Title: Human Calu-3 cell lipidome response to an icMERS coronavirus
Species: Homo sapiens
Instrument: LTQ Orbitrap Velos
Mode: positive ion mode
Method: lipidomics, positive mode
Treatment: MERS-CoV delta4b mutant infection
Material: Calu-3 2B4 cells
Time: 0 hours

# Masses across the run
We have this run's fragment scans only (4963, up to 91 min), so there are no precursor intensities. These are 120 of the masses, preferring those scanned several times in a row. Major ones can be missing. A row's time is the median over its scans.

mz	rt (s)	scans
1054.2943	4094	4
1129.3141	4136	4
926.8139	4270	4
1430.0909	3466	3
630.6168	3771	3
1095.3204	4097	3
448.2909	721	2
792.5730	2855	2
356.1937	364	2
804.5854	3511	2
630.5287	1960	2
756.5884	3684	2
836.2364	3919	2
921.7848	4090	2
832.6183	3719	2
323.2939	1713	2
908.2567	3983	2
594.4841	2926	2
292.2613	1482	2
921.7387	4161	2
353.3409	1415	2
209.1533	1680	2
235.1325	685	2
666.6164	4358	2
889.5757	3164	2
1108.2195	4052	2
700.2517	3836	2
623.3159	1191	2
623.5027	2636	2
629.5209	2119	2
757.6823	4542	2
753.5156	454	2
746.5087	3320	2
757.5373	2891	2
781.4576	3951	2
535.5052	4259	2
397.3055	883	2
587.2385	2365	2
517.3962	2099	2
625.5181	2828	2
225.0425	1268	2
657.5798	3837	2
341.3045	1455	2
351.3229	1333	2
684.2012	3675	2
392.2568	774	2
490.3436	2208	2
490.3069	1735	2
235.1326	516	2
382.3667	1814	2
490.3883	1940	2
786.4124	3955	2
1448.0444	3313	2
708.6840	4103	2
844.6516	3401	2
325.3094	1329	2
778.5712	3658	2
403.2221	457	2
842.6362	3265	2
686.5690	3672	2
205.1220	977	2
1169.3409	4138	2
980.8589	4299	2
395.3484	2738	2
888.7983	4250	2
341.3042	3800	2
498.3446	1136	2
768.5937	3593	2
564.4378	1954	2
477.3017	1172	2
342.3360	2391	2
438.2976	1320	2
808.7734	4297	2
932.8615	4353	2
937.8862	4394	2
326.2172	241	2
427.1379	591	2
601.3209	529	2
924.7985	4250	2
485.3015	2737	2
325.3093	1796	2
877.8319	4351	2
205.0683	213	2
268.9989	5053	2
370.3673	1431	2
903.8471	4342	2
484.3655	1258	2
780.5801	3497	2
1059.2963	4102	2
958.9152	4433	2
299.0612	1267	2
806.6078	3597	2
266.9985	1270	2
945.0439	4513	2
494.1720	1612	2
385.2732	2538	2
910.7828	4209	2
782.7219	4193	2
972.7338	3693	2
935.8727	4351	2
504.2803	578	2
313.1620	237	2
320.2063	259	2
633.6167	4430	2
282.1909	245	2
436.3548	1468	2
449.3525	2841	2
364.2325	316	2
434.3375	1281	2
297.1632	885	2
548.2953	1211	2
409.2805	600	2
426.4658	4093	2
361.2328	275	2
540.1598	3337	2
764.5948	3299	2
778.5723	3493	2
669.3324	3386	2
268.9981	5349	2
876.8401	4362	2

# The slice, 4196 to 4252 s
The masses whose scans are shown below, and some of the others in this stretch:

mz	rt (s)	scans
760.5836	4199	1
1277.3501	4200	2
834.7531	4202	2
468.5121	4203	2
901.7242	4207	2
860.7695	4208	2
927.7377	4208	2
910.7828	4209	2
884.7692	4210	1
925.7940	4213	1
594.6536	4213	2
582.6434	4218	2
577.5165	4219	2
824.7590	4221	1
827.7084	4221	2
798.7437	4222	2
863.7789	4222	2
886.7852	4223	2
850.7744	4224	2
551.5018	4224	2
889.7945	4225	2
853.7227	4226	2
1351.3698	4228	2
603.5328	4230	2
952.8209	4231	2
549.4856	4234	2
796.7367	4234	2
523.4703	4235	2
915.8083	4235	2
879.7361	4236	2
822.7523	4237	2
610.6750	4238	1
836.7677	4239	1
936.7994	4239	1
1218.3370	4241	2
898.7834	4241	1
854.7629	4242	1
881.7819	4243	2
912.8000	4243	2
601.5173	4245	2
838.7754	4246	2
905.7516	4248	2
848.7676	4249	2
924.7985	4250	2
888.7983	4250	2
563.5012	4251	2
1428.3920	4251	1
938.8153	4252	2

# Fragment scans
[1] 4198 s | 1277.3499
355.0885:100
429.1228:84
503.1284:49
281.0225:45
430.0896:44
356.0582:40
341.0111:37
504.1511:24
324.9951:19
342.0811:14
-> Reads as siloxane background ion. A better scan would help confirm this.

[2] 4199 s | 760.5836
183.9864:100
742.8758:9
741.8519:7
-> The ion is C42H83NO8P+. A better scan would help confirm this.

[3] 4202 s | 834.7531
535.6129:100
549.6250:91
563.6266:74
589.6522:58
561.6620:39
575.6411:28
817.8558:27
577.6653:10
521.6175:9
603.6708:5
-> Tentative composition C52H100NO6+. A better scan would help confirm this.

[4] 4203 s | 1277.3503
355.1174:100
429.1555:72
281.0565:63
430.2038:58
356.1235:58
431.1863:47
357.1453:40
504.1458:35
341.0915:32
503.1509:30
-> Reads as siloxane background ion. A better scan would help confirm this.

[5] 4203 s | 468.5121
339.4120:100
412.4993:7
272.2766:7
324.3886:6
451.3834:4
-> The ion is C31H66NO+. A better scan would help confirm this. Some main peaks are unassigned, so the spectrum may be mixed.

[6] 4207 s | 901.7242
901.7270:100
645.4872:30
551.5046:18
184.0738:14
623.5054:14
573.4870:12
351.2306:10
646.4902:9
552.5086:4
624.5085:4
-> No confident match or formula.

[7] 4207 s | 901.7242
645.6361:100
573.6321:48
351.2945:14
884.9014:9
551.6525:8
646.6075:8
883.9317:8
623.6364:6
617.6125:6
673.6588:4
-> Tentative composition C57H98NaO6+.
Peak formulas, by exact mass:
- 573.6321 = C41H81+
- 623.6364 = C41H83O3+
- 645.6361 = C47H81+

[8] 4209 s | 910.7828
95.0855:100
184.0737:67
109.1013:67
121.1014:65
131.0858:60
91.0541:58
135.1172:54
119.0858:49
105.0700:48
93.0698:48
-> [M+NH4]+ of TG 55:6, C58H100O6 (rule-based lipid annotation). Only the total of carbons and double bonds is known.
Peak formulas, by exact mass:
- 91.0541 = C7H7+
- 93.0698 = C7H9+
- 95.0855 = C7H11+
- 105.0700 = C8H9+
- 109.1013 = C8H13+
- 119.0858 = C9H11+
- 121.1014 = C9H13+
- 131.0858 = C10H11+
- 135.1172 = C10H15+

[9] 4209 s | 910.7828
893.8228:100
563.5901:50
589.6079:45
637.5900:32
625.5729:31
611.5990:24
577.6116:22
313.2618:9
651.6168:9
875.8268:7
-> Tentative composition C58H104NO6+.

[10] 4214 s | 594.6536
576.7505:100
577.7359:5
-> Reads as inorganic or metal-containing ion. A better scan would help confirm this.

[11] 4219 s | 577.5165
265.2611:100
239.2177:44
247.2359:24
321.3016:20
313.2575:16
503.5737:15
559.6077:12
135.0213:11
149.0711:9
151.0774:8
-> The ion is C37H69O4+. A better scan would help confirm this.

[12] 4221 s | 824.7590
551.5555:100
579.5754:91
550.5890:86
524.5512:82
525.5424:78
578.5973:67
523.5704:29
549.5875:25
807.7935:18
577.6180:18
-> Tentative composition C51H100NO6+. The selected precursor is its M+2 isotope peak.

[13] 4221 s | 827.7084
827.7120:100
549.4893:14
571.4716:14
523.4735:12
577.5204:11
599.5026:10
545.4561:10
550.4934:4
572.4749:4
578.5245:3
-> C51H96NaO6+; most likely C51H96O6 as [M+Na]+. No structure assigned. Class: Glycerolipids.
Peak formulas, by exact mass:
- 523.4735 = C33H63O4+
- 549.4893 = C35H65O4+
- 571.4716 = C35H64NaO4+
- 577.5204 = C37H69O4+
- 599.5026 = C37H68NaO4+
- 827.7120 = C51H96NaO6+ precursor

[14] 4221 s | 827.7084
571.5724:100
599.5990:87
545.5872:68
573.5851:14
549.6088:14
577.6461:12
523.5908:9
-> The ion is C51H96NaO6+. A better scan would help confirm this.

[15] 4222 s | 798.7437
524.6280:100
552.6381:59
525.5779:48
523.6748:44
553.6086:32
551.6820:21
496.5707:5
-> Tentative composition C49H98NO6+. The selected precursor is its M+2 isotope peak.

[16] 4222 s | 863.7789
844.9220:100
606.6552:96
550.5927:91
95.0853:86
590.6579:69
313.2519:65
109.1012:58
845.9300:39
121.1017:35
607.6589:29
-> Tentative composition C53H103N2O6+. Another ion of the same compound would help confirm this.
Peak formulas, by exact mass:
- 95.0853 = C7H11+
- 109.1012 = C8H13+
- 121.1017 = C9H13+
- 313.2519 = C22H33O+
- 550.5927 = C37H76NO+
- 590.6579 = C41H84N+
- 606.6552 = C41H84NO+

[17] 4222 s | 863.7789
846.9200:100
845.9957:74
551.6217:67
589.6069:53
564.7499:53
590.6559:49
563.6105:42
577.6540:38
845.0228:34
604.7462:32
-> Tentative composition C53H103N2O6+. Another ion of the same compound would help confirm this.

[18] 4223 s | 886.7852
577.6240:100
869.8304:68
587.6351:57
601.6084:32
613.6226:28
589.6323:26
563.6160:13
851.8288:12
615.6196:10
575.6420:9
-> Tentative composition C56H104NO6+.

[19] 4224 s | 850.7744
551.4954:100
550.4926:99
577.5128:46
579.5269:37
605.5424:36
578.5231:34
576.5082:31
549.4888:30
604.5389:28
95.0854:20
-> Tentative composition C53H102NO6+. The selected precursor is its M+2 isotope peak.

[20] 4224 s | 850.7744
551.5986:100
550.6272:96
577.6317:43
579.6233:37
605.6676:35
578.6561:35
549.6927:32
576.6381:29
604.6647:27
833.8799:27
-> Tentative composition C53H102NO6+. The selected precursor is its M+2 isotope peak.

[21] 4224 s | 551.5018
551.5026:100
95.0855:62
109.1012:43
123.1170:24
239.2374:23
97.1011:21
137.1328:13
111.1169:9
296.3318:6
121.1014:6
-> Tentative composition C35H67O4+. A better scan would help confirm this.
Peak formulas, by exact mass:
- 95.0855 = C7H11+
- 97.1011 = C7H13+
- 109.1012 = C8H13+
- 111.1169 = C8H15+
- 121.1014 = C9H13+
- 123.1170 = C9H15+
- 137.1328 = C10H17+
- 239.2374 = C16H31O+
- 551.5026 = C35H67O4+ precursor

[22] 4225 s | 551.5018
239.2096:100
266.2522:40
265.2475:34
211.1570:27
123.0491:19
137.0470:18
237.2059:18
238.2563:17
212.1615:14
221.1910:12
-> The ion is C35H67O4+. A better scan would help confirm this. Some main peaks are unassigned, so the spectrum may be mixed.

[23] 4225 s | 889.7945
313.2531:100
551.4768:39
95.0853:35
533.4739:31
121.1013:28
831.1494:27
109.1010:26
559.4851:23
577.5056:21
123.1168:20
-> Tentative composition C55H105N2O6+. Another ion of the same compound would help confirm this.
Peak formulas, by exact mass:
- 95.0853 = C7H11+
- 109.1010 = C8H13+
- 121.1013 = C9H13+
- 123.1168 = C9H15+
- 313.2531 = C22H33O+
- 551.4768 = C33H63N2O4+
- 559.4851 = C35H63N2O3+
- 577.5056 = C36H67NO4+•

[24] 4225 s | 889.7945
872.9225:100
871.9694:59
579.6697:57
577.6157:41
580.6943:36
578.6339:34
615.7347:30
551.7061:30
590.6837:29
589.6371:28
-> Tentative composition C55H105N2O6+. Another ion of the same compound would help confirm this.

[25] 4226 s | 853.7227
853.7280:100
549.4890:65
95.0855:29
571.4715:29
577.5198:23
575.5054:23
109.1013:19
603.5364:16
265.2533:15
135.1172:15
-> Tentative composition C53H98NaO6+.
Peak formulas, by exact mass:
- 95.0855 = C7H11+
- 109.1013 = C8H13+
- 135.1172 = C10H15+
- 265.2533 = C18H33O+
- 549.4890 = C35H65O4+
- 575.5054 = C37H67O4+
- 603.5364 = C39H71O4+
- 853.7280 = C53H98NaO6+ precursor

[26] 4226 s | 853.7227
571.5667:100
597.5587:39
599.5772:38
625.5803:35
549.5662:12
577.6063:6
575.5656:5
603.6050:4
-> C53H98NaO6+; most likely C53H98O6 as [M+Na]+. No structure assigned. Class: Glycerolipids. A better scan would help confirm this.
Peak formulas, by exact mass:
- 571.5667 = C36H75O4+
- 603.6050 = C39H80NaO2+
- 625.5803 = C39H77O5+

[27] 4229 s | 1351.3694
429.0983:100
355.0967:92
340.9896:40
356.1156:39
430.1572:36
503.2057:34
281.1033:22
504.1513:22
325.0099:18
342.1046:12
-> Reads as siloxane background ion. A better scan would help confirm this.

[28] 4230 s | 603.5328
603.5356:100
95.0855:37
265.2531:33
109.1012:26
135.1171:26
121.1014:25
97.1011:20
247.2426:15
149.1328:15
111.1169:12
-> The ion is C39H71O4+. Class: Glycerolipids.
Peak formulas, by exact mass:
- 95.0855 = C7H11+
- 97.1011 = C7H13+
- 109.1012 = C8H13+
- 111.1169 = C8H15+
- 121.1014 = C9H13+
- 135.1171 = C10H15+
- 149.1328 = C11H17+
- 247.2426 = C18H31+
- 265.2531 = C18H33O+
- 603.5356 = C39H71O4+ precursor

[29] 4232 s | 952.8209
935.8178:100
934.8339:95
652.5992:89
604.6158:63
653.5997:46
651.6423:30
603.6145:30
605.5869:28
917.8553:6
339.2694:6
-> Tentative composition C61H108NO6+. The selected precursor is its M+2 isotope peak.

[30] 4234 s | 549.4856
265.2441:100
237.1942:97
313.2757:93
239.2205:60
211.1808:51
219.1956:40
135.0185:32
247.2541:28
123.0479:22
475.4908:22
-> The ion is C35H65O4+. A better scan would help confirm this. Some main peaks are unassigned, so the spectrum may be mixed.

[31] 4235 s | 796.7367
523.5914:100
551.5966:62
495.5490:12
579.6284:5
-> Tentative composition C49H98NO6+. A better scan would help confirm this.

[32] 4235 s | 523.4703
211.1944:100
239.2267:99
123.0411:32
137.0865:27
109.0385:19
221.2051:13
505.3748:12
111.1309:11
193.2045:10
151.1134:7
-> The ion is C33H63O4+. A better scan would help confirm this. Some main peaks are unassigned, so the spectrum may be mixed.

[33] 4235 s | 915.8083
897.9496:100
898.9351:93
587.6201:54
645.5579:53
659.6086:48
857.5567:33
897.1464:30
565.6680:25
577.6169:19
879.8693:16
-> Tentative composition C57H107N2O6+. Another ion of the same compound would help confirm this.

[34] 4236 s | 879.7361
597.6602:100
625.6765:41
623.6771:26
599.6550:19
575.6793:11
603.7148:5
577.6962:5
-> The ion is C55H100NaO6+. A better scan would help confirm this.

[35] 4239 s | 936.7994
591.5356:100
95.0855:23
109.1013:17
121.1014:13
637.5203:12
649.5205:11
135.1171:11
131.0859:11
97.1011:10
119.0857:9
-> triacylglycerol; TG 57:7; C60H102O6; [M+NH4]+.
Peak formulas, by exact mass:
- 95.0855 = C7H11+
- 97.1011 = C7H13+
- 109.1013 = C8H13+
- 119.0857 = C9H11+
- 121.1014 = C9H13+
- 131.0859 = C10H11+
- 135.1171 = C10H15+
- 591.5356 = C38H71O4+
- 637.5203 = C42H69O4+
- 649.5205 = C43H69O4+

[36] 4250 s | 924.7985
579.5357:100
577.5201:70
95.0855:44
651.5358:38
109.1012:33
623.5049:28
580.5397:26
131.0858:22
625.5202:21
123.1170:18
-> Level 3: TG 56:6 | C59H102O6 | [M+NH4]+. Sum composition; the individual chains are not resolved.
Peak formulas, by exact mass:
- 95.0855 = C7H11+
- 109.1012 = C8H13+
- 123.1170 = C9H15+
- 131.0858 = C10H11+
- 577.5201 = C37H69O4+
- 579.5357 = C37H71O4+
- 623.5049 = C41H67O4+
- 625.5202 = C41H69O4+
- 651.5358 = C43H71O4+

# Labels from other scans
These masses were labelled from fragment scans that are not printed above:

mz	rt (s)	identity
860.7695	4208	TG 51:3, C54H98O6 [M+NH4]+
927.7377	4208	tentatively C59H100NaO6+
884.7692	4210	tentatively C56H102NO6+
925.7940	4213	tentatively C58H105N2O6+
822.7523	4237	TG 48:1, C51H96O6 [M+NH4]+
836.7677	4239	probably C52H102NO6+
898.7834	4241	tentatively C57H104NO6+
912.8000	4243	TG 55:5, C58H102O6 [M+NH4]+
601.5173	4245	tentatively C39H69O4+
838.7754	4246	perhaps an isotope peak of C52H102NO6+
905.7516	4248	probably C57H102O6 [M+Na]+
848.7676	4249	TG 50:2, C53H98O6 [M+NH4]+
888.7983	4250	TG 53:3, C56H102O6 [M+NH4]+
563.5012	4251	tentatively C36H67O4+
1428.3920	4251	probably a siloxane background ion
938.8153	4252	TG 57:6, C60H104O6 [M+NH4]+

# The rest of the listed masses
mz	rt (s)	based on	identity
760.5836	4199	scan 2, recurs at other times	probably C42H83NO8P+ (perhaps background, or a peak's tail)
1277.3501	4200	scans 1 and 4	probably a siloxane background ion
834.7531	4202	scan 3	tentatively C52H100NO6+
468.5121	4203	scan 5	probably C31H66NO+ (the spectrum may be mixed)
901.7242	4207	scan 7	tentatively C57H98NaO6+
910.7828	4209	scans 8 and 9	TG 55:6, C58H100O6 [M+NH4]+
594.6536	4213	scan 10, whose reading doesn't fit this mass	unassigned
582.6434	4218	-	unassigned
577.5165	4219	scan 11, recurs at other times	probably C37H69O4+ (perhaps background, or a peak's tail)
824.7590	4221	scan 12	perhaps an isotope peak of C51H100NO6+
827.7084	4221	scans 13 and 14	probably C51H96O6 [M+Na]+
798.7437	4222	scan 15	perhaps an isotope peak of C49H98NO6+
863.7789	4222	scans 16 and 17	tentatively C53H103N2O6+
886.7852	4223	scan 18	tentatively C56H104NO6+
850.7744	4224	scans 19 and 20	perhaps an isotope peak of C53H102NO6+
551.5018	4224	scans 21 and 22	tentatively C35H67O4+
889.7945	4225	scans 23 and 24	tentatively C55H105N2O6+
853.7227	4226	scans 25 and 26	probably C53H98O6 [M+Na]+
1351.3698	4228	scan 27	probably a siloxane background ion
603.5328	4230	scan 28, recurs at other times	C39H71O4+ (perhaps background, or a peak's tail)
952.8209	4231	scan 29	perhaps an isotope peak of C61H108NO6+
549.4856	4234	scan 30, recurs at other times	probably C35H65O4+ (the spectrum may be mixed) (perhaps background, or a peak's tail)
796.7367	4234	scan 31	tentatively C49H98NO6+
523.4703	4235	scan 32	probably C33H63O4+ (the spectrum may be mixed)
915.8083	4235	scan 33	tentatively C57H107N2O6+
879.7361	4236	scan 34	probably C55H100NaO6+
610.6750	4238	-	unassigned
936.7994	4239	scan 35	TG 57:7, C60H102O6 [M+NH4]+
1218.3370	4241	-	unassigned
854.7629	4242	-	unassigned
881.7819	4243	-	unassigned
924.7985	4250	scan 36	TG 56:6, C59H102O6 [M+NH4]+